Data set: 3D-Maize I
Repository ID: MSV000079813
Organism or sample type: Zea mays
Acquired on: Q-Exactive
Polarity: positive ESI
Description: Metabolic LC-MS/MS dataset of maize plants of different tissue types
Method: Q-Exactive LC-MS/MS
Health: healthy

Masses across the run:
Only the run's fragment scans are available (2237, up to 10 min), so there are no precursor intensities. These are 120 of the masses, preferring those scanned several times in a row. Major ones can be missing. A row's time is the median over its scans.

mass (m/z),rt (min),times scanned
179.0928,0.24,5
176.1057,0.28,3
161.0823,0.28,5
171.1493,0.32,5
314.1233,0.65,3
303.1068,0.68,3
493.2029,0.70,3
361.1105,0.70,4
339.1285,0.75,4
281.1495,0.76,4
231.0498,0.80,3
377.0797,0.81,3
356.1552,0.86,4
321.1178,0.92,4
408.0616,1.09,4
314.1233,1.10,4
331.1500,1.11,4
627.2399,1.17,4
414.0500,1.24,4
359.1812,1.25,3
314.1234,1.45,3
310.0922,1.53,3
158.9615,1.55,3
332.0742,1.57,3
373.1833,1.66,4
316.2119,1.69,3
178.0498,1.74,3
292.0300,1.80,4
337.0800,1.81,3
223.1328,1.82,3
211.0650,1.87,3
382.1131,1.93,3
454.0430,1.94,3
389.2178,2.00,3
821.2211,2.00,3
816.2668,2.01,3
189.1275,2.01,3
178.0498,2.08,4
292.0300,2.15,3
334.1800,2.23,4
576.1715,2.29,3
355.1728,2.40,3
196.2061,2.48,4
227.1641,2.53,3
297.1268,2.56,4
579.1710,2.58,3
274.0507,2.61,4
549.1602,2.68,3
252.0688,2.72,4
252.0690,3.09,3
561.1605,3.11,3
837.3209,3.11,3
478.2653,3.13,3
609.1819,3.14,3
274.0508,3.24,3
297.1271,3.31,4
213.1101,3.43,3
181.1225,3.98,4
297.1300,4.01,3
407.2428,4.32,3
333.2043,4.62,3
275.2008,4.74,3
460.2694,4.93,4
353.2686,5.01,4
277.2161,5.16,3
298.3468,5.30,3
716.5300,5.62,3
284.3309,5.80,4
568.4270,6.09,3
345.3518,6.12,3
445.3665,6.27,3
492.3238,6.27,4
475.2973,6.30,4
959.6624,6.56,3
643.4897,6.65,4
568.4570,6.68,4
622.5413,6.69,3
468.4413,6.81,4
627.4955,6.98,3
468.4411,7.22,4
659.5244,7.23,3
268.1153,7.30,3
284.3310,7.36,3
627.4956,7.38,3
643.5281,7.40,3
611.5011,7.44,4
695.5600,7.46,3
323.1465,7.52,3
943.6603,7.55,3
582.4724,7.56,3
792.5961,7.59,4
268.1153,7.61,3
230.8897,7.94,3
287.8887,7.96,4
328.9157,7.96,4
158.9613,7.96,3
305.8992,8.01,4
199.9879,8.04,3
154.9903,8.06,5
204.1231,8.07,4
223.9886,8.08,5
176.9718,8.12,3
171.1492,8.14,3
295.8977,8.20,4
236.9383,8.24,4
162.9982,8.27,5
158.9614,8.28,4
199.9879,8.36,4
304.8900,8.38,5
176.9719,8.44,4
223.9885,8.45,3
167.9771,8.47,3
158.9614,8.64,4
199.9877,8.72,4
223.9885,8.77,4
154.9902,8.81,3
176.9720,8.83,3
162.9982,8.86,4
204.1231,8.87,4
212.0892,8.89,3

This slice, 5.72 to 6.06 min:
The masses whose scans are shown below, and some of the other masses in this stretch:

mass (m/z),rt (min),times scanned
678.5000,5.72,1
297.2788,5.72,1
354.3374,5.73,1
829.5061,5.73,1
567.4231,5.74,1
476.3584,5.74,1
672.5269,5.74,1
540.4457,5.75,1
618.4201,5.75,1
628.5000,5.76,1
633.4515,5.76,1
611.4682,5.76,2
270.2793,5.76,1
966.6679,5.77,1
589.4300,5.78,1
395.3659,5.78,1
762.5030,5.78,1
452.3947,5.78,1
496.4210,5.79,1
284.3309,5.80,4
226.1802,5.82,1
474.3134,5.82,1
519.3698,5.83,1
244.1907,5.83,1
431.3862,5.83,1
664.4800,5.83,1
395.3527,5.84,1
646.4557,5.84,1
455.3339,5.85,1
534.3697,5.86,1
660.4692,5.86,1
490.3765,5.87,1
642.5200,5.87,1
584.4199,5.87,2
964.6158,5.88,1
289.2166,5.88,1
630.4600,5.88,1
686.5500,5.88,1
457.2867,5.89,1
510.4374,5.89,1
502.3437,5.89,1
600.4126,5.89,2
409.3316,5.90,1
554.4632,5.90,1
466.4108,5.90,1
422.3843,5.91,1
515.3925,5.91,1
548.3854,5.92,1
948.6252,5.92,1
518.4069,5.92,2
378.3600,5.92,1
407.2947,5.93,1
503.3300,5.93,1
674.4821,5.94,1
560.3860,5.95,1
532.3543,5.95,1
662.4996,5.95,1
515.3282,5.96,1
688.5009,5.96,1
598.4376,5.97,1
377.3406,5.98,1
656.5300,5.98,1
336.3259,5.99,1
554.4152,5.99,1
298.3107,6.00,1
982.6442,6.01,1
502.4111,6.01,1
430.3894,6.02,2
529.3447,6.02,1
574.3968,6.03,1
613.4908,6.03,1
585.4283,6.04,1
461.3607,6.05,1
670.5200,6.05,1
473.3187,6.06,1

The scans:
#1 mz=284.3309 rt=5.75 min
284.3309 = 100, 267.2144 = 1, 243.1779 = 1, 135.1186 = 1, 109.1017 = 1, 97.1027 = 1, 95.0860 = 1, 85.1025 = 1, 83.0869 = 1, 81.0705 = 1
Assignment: Tentative composition C19H42N+. A better scan would help confirm this.

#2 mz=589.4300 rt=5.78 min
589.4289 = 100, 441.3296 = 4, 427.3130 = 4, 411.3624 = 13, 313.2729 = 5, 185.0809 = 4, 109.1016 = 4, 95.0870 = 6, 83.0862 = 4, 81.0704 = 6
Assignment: Ion formula C30H62NaO9+; adduct and structure open. This ion alone may not settle the call.

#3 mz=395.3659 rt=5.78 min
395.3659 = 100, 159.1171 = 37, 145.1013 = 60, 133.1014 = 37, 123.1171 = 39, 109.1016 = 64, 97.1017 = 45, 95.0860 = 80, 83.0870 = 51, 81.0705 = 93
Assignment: C29H47+; most likely C29H50O2 as [M+H-2H2O]+. No structure assigned.
Peak assignments: 81.0705: C6H9+; 95.0860: C7H11+; 97.1017: C7H13+; 109.1016: C8H13+; 133.1014: C10H13+; 145.1013: C11H13+; 159.1171: C12H15+; 395.3659: C29H47+ precursor

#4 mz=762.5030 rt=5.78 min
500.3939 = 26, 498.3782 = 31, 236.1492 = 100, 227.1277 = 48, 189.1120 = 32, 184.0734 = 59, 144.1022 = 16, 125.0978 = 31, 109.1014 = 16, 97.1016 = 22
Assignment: Tentative composition C41H74NNaO8P+. Class: Glycerophospholipids. This ion alone may not settle the call.
Peak assignments: 97.1016: C7H13+; 109.1014: C8H13+; 144.1022: C7H14NO2+; 189.1120: C9H17O4+; 227.1277: C12H19O4+; 236.1492: C10H22NO5+

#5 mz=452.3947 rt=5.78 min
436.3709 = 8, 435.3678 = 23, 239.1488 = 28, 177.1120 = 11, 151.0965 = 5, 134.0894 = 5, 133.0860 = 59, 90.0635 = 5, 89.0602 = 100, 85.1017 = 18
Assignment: [M+NH4]+ of C24H50O6; a weak lead is CCCCCCCCCCCCCCOCCOCCOCCOCCOCCO or something close to it.
Peak assignments: 85.1017: C6H13+; 151.0965: C6H15O4+; 239.1488: C10H23O6+; 435.3678: C24H51O6+ loss of NH3

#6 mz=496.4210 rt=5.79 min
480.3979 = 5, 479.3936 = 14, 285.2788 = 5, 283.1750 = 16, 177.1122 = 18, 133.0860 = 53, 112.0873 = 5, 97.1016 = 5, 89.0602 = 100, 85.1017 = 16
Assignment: [M+NH4]+ of C26H54O7; a weak lead is 3,6,9,12,15,18-Hexaoxadotriacontan-1-ol, CCCCCCCCCCCCCCOCCOCCOCCOCCOCCOCCO or something close to it.
Peak assignments: 85.1017: C6H13+; 97.1016: C7H13+; 283.1750: C12H27O7+; 479.3936: C26H55O7+ loss of NH3

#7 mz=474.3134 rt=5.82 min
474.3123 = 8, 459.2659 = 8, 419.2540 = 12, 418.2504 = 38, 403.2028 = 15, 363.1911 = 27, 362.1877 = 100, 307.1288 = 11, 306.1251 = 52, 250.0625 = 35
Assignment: Tentative composition C28H45NO3P+.
Peak assignments: 250.0625: C12H13NO3P+; 306.1251: C16H21NO3P+ loss of C12H24; 362.1877: C20H29NO3P+ loss of C8H16; 418.2504: C24H37NO3P+ loss of C4H8; 474.3123: C28H45NO3P+ precursor
Candidates for C28H44NO3P [M+H]+, with the chance of each: CC(C)(C)c1ccc(OP(N)(=O)Oc2ccc(C(C)(C)C)cc2C(C)(C)C)c(C(C)(C)C)c1 (in silico) 18%; none of these 82%

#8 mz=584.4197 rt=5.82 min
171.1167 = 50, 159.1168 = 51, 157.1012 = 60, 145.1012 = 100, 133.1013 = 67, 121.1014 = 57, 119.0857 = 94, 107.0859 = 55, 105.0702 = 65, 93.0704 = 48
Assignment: Fragments with one fitting formula: 171.1167 C13H15+, 159.1168 C12H15+, 157.1012 C12H13+, 145.1012 C11H13+, 133.1013 C10H13+, 119.0857 C9H11+, 107.0859 C8H11+, 105.0702 C8H9+, 93.0704 C7H9+. Formula: undetermined. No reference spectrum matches.

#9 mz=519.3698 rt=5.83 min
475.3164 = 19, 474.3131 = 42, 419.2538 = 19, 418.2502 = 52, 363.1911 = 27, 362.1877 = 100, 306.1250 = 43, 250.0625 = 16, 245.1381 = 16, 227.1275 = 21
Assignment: Precursor loses C2H7N to 474.3131. Formula: undetermined. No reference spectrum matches.

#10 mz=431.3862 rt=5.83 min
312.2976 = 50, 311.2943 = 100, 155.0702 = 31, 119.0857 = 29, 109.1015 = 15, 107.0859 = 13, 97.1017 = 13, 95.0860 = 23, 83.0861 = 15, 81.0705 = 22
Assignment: Comes out with scan 3, and the two masses fit one molecule, C29H50O2, as [M+H-2H2O]+ there and [M+H]+ here. Without that clue: Fragments with one fitting formula: 119.0857 C9H11+, 109.1015 C8H13+, 107.0859 C8H11+, 97.1017 C7H13+, 95.0860 C7H11+, 83.0861 C6H11+, 81.0705 C6H9+. Formula: undetermined. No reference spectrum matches.

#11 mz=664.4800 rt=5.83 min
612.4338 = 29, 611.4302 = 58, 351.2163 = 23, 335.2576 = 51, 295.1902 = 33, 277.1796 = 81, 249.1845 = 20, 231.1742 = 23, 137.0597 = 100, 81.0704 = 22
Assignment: C38H66NO8+; most likely C38H62O8 as [M+NH4]+. No structure assigned.
Peak assignments: 81.0704: C6H9+; 137.0597: C8H9O2+; 231.1742: C16H23O+; 249.1845: C16H25O2+; 277.1796: C17H25O3+; 295.1902: C17H27O4+; 335.2576: C21H35O3+; 351.2163: C20H31O5+; 611.4302: C38H59O6+ loss of 2 H2O + NH3

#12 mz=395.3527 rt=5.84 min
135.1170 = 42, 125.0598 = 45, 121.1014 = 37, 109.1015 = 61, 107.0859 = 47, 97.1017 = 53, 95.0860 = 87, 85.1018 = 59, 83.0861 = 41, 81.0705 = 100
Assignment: Ion formula C25H47O3+; adduct and structure open.
Peak assignments: 81.0705: C6H9+; 83.0861: C6H11+; 85.1018: C6H13+; 95.0860: C7H11+; 97.1017: C7H13+; 107.0859: C8H11+; 109.1015: C8H13+; 125.0598: C7H9O2+; 135.1170: C10H15+

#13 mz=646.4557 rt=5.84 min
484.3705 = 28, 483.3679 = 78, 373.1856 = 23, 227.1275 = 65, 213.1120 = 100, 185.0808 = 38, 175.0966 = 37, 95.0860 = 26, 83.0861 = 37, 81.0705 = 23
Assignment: Tentative composition C34H64NO10+.
Peak assignments: 81.0705: C6H9+; 83.0861: C6H11+; 95.0860: C7H11+; 175.0966: C8H15O4+; 185.0808: C9H13O4+; 213.1120: C11H17O4+; 227.1275: C12H19O4+; 373.1856: C18H29O8+; 483.3679: C28H51O6+ loss of C6H13NO4

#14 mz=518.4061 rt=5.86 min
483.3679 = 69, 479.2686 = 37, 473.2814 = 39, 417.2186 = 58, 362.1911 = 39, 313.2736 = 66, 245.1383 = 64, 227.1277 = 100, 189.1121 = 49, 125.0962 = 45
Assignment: Tentative composition C28H56NO7+.
Peak assignments: 125.0962: C8H13O+; 189.1121: C9H17O4+; 227.1277: C12H19O4+; 245.1383: C12H21O5+; 313.2736: C19H37O3+; 483.3679: C28H51O6+ loss of H2O + NH3

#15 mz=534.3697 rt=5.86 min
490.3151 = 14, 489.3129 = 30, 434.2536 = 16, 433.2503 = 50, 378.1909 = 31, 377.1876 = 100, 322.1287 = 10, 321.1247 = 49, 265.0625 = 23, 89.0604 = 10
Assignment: Precursor loses C2H7N to 489.3129. Fragments with one fitting formula: 89.0604 C4H9O2+. Tentative formulas, best first: C33H48N3O3+ 0.11. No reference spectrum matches.

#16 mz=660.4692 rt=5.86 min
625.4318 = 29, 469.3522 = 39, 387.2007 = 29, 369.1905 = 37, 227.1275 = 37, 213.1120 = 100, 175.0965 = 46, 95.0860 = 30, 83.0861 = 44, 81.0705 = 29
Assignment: Tentative composition C35H66NO10+.
Peak assignments: 81.0705: C6H9+; 83.0861: C6H11+; 95.0860: C7H11+; 175.0965: C8H15O4+; 213.1120: C11H17O4+; 227.1275: C12H19O4+; 387.2007: C19H31O8+; 469.3522: C27H49O6+ loss of C8H17NO4; 625.4318: C35H61O9+ loss of H2O + NH3

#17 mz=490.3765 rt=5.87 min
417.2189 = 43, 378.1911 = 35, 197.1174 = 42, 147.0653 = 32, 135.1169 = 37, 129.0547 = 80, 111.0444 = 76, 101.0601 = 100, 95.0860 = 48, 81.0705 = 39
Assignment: Fragments with one fitting formula: 135.1169 C10H15+, 101.0601 C5H9O2+, 95.0860 C7H11+, 81.0705 C6H9+. Tentative formulas, best first: C26H52NO7+ 0.20. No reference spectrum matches.

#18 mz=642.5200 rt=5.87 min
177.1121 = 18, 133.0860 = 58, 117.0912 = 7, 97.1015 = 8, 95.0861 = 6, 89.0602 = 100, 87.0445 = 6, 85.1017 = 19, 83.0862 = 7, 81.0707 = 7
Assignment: C33H72NO10+; most likely C33H68O10 as [M+NH4]+. No structure assigned.
Peak assignments: 81.0707: C6H9+; 83.0862: C6H11+; 85.1017: C6H13+; 87.0445: C4H7O2+; 89.0602: C4H9O2+; 95.0861: C7H11+; 97.1015: C7H13+; 117.0912: C6H13O2+; 133.0860: C6H13O3+; 177.1121: C8H17O4+
Candidates for C33H68O10 [M+NH4]+, with the chance of each: CCCCCCCCCCCCCCCOCCOCCOCCOCCOCCOCCOCCOCCOCCO 51%; none of these 49%

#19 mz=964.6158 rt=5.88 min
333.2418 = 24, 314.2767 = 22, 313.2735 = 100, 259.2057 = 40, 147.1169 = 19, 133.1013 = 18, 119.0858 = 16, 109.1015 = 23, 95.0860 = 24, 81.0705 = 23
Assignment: Fragments with one fitting formula: 147.1169 C11H15+, 133.1013 C10H13+, 119.0858 C9H11+, 109.1015 C8H13+, 95.0860 C7H11+, 81.0705 C6H9+. Formula: undetermined. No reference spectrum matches.

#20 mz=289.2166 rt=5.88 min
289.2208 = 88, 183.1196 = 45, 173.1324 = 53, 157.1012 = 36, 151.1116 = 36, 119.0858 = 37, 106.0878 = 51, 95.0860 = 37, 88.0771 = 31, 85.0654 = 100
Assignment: Fragments with one fitting formula: 173.1324 C13H17+, 157.1012 C12H13+, 119.0858 C9H11+, 95.0860 C7H11+, 85.0654 C5H9O+. Formula: undetermined. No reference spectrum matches.

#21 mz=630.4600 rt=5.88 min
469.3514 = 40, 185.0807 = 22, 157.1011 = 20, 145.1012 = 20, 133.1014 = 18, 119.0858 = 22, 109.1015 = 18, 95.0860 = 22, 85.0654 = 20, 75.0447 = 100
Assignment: Fragments with one fitting formula: 157.1011 C12H13+, 145.1012 C11H13+, 133.1014 C10H13+, 119.0858 C9H11+, 109.1015 C8H13+, 95.0860 C7H11+, 85.0654 C5H9O+, 75.0447 C3H7O2+. Tentative formulas, best first: C34H64NO9+ 0.21. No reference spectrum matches.

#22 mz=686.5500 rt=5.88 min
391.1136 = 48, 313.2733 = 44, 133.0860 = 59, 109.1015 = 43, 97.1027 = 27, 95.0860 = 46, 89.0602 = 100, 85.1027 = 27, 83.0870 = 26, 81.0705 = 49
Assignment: Fragments with one fitting formula: 109.1015 C8H13+, 95.0860 C7H11+, 89.0602 C4H9O2+, 81.0705 C6H9+. Formula: undetermined. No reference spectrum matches.

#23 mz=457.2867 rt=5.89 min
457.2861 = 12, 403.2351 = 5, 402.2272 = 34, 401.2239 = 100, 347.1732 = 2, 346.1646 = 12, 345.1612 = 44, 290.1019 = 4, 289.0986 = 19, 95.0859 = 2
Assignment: Tentative composition C28H42O3P+.
Peak assignments: 289.0986: C16H18O3P+ loss of C12H24; 345.1612: C20H26O3P+ loss of C8H16; 401.2239: C24H34O3P+ loss of C4H8; 457.2861: C28H42O3P+ precursor
Candidates for C28H41O3P [M+H]+, with the chance of each: CC(C)(C)c1cc(C(C)(C)C)c2op(O)oc3c(C(C)(C)C)cc(C(C)(C)C)cc3c2c1 27%; none of these 73%

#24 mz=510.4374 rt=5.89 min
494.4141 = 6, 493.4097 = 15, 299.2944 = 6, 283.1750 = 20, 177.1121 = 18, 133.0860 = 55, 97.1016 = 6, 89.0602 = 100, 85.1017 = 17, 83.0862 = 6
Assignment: [M+NH4]+ of C27H56O7; a weak lead is CCCCCCCCCCCCCCCOCCOCCOCCOCCOCCOCCO or something close to it.
Peak assignments: 83.0862: C6H11+; 85.1017: C6H13+; 97.1016: C7H13+; 283.1750: C12H27O7+; 493.4097: C27H57O7+ loss of NH3

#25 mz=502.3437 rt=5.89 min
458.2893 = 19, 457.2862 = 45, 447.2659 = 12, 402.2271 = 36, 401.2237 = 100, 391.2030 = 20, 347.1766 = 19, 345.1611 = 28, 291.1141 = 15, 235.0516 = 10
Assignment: Precursor loses C2H7N to 457.2862. Formula: undetermined. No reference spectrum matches.

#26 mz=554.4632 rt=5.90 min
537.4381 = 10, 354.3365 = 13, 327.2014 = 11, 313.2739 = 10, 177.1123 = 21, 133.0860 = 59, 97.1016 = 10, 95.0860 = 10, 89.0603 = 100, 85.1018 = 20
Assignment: C29H64NO8+; most likely C29H60O8 as [M+NH4]+. No structure assigned.
Peak assignments: 85.1018: C6H13+; 95.0860: C7H11+; 97.1016: C7H13+; 327.2014: C14H31O8+; 537.4381: C29H61O8+ loss of NH3
Candidates for C29H60O8 [M+NH4]+, with the chance of each: CCCCCCCCCCCCCCCOCCOCCOCCOCCOCCOCCOCCO 48%; none of these 52%

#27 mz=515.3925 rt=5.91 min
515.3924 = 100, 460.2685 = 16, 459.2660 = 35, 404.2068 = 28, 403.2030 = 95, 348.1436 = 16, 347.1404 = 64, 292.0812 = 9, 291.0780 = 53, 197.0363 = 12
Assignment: Elutes with scan 24, and together they fit one molecule, C27H56O7, as [M+NH4]+ there and [M+Na]+ here. That would make the ion C27H56NaO7+.

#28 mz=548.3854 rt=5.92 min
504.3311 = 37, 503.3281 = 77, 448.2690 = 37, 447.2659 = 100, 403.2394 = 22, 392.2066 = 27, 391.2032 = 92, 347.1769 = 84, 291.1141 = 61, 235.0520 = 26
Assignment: Precursor loses C2H7N to 503.3281. Formula: undetermined. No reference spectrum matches.

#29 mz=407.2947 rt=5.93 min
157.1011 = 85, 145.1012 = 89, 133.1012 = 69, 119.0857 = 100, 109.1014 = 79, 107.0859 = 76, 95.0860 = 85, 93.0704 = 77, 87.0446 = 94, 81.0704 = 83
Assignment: Tentative composition C28H39O2+.
Peak assignments: 81.0704: C6H9+; 87.0446: C4H7O2+; 93.0704: C7H9+; 95.0860: C7H11+; 107.0859: C8H11+; 109.1014: C8H13+; 119.0857: C9H11+; 133.1012: C10H13+; 145.1012: C11H13+; 157.1011: C12H13+

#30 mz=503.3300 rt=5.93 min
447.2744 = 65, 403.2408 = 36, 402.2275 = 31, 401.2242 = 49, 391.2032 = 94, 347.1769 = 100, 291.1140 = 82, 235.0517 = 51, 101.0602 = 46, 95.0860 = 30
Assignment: Tentative formulas, best first: C30H48O4P+ 0.59. Top candidate: [M+H]+ of C30H47O4P. If C30H48O4P+: assigned product ions: 403.2408 C24H36O3P+, 401.2242 C24H34O3P+, 391.2032 C22H32O4P+, 347.1769 C20H28O3P+, 291.1140 C16H20O3P+, 235.0517 C12H12O3P+, 95.0860 C7H11+. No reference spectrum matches.

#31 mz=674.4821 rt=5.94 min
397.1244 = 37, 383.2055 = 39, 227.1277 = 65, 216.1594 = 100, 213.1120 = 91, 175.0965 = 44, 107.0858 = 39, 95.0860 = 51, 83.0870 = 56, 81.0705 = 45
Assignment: Tentative composition C36H68NO10+. A better scan would help confirm this.
Peak assignments: 81.0705: C6H9+; 95.0860: C7H11+; 107.0858: C8H11+; 175.0965: C8H15O4+; 213.1120: C11H17O4+; 216.1594: C11H22NO3+; 227.1277: C12H19O4+

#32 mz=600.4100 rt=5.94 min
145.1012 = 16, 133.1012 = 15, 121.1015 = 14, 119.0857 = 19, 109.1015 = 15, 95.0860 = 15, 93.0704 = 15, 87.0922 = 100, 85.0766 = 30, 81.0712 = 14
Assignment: Formula only (level 4): C37H50FN5O, [M+H]+.
Peak assignments: 85.0766: C4H9N2+; 87.0922: C4H11N2+; 95.0860: C7H11+; 109.1015: C8H13+; 119.0857: C9H11+; 133.1012: C10H13+; 145.1012: C11H13+

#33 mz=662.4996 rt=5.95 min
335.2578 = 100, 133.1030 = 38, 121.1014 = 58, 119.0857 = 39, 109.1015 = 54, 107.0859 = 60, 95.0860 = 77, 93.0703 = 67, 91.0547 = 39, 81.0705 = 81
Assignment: Tentative composition C39H68NO7+.
Peak assignments: 81.0705: C6H9+; 91.0547: C7H7+; 93.0703: C7H9+; 95.0860: C7H11+; 107.0859: C8H11+; 109.1015: C8H13+; 119.0857: C9H11+; 335.2578: C21H35O3+

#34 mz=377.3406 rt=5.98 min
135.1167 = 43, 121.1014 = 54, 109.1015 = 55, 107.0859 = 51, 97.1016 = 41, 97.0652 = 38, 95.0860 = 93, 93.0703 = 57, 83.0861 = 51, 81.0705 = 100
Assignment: Ion formula C25H45O2+; adduct and structure open.
Peak assignments: 81.0705: C6H9+; 83.0861: C6H11+; 93.0703: C7H9+; 95.0860: C7H11+; 97.0652: C6H9O+; 97.1016: C7H13+; 107.0859: C8H11+; 109.1015: C8H13+; 135.1167: C10H15+

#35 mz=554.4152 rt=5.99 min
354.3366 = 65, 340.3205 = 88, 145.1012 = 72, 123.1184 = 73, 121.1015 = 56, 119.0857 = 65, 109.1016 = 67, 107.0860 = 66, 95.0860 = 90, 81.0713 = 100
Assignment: Fragments with one fitting formula: 145.1012 C11H13+, 119.0857 C9H11+, 109.1016 C8H13+, 107.0860 C8H11+, 95.0860 C7H11+. Formula: undetermined. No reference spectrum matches.

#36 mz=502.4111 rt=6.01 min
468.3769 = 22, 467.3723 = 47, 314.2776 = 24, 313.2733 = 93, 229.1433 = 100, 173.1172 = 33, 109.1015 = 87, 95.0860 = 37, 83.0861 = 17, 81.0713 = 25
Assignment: Tentative composition C28H56NO6+.
Peak assignments: 83.0861: C6H11+; 95.0860: C7H11+; 109.1015: C8H13+; 173.1172: C9H17O3+; 229.1433: C12H21O4+; 313.2733: C19H37O3+ loss of C9H19NO3; 467.3723: C28H51O5+ loss of H2O + NH3

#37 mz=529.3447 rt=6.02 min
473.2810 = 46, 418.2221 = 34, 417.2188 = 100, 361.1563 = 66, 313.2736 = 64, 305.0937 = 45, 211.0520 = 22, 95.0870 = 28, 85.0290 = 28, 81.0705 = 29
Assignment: Fragments with one fitting formula: 85.0290 C4H5O2+, 81.0705 C6H9+. Formula: undetermined. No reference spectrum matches.

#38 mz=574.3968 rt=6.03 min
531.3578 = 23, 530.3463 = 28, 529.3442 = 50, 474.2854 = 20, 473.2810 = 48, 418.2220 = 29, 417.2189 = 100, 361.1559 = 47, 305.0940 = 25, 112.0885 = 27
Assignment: Formula: undetermined. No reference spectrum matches.

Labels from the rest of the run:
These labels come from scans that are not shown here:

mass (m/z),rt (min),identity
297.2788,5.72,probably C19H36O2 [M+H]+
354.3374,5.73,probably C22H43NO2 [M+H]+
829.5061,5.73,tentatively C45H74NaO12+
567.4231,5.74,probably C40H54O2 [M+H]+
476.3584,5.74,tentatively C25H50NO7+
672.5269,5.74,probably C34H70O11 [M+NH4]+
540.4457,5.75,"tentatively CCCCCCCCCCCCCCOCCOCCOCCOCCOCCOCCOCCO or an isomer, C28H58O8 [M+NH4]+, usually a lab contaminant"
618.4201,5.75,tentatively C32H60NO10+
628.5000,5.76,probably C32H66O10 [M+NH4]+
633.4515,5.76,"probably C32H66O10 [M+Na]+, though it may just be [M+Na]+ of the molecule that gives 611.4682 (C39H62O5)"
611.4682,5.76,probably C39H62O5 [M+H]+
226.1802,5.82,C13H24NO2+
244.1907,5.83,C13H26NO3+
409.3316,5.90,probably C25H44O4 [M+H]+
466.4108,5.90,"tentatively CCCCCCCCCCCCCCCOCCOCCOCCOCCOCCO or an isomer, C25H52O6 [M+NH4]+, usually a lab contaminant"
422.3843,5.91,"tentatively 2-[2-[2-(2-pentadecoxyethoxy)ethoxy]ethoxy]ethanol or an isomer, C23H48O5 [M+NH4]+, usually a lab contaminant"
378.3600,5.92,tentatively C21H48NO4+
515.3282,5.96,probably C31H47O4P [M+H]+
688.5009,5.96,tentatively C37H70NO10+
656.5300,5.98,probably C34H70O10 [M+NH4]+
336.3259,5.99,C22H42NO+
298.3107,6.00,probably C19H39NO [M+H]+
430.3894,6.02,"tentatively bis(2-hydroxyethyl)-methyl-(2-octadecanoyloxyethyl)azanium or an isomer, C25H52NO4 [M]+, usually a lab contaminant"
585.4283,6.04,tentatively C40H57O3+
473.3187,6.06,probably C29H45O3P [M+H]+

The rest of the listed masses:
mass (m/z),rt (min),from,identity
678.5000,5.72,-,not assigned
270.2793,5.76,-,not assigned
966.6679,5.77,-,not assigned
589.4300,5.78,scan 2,probably C30H62NaO9+
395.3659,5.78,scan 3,probably C29H50O2 [M+H-2H2O]+
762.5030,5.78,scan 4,tentatively C41H74NNaO8P+
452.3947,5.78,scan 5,"tentatively CCCCCCCCCCCCCCOCCOCCOCCOCCOCCO or an isomer, C24H50O6 [M+NH4]+, usually a lab contaminant"
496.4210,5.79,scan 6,"tentatively 3,6,9,12,15,18-Hexaoxadotriacontan-1-ol or an isomer, C26H54O7 [M+NH4]+, usually a lab contaminant"
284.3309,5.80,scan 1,tentatively C19H42N+
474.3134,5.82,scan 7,tentatively C28H45NO3P+
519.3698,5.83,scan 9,not assigned
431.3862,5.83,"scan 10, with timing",probably [M+H]+ of the molecule that gives 395.3659 (C29H50O2)
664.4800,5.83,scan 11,probably C38H62O8 [M+NH4]+
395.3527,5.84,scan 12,C25H47O3+
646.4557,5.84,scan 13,tentatively C34H64NO10+
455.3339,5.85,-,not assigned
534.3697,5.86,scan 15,not assigned
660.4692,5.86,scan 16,tentatively C35H66NO10+
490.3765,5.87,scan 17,not assigned
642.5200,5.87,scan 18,probably C33H68O10 [M+NH4]+
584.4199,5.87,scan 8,not assigned
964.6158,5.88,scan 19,not assigned
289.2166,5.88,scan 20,not assigned
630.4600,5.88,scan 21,not assigned
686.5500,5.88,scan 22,not assigned
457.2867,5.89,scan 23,tentatively C28H42O3P+
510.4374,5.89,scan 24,"tentatively CCCCCCCCCCCCCCCOCCOCCOCCOCCOCCOCCO or an isomer, C27H56O7 [M+NH4]+, usually a lab contaminant"
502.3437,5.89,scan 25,not assigned
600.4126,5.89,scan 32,probably C37H50FN5O [M+H]+
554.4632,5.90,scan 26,probably C29H60O8 [M+NH4]+
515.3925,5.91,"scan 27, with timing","probably [M+Na]+ of the molecule that gives 510.4374 (tentatively CCCCCCCCCCCCCCCOCCOCCOCCOCCOCCOCCO or an isomer), usually a lab contaminant"
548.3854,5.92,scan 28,not assigned
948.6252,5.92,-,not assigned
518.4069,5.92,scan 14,tentatively C28H56NO7+
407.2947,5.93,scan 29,tentatively C28H39O2+
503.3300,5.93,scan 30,not assigned
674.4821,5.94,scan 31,tentatively C36H68NO10+
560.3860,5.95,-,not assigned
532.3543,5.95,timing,probably [M+NH4]+ of the molecule that gives 515.3282 (C31H47O4P)
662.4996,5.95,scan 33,tentatively C39H68NO7+
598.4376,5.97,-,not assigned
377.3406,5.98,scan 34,C25H45O2+
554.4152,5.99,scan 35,not assigned
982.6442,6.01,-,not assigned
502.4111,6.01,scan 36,tentatively C28H56NO6+
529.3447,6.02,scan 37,not assigned
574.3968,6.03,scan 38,not assigned
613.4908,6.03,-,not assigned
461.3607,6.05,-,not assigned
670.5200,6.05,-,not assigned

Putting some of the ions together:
- At 5.78 min, 2 masses probably come from one molecule, C29H50O2: 395.3659 [M+H-2H2O]+ and 431.3862 [M+H]+.
- At 5.89 min, 2 masses probably come from one molecule, tentatively CCCCCCCCCCCCCCCOCCOCCOCCOCCOCCOCCO or an isomer (C27H56O7), usually a lab contaminant: 510.4374 [M+NH4]+ and 515.3925 [M+Na]+.
- At 5.96 min, 2 masses probably come from one molecule, C31H47O4P: 515.3282 [M+H]+ and 532.3543 [M+NH4]+.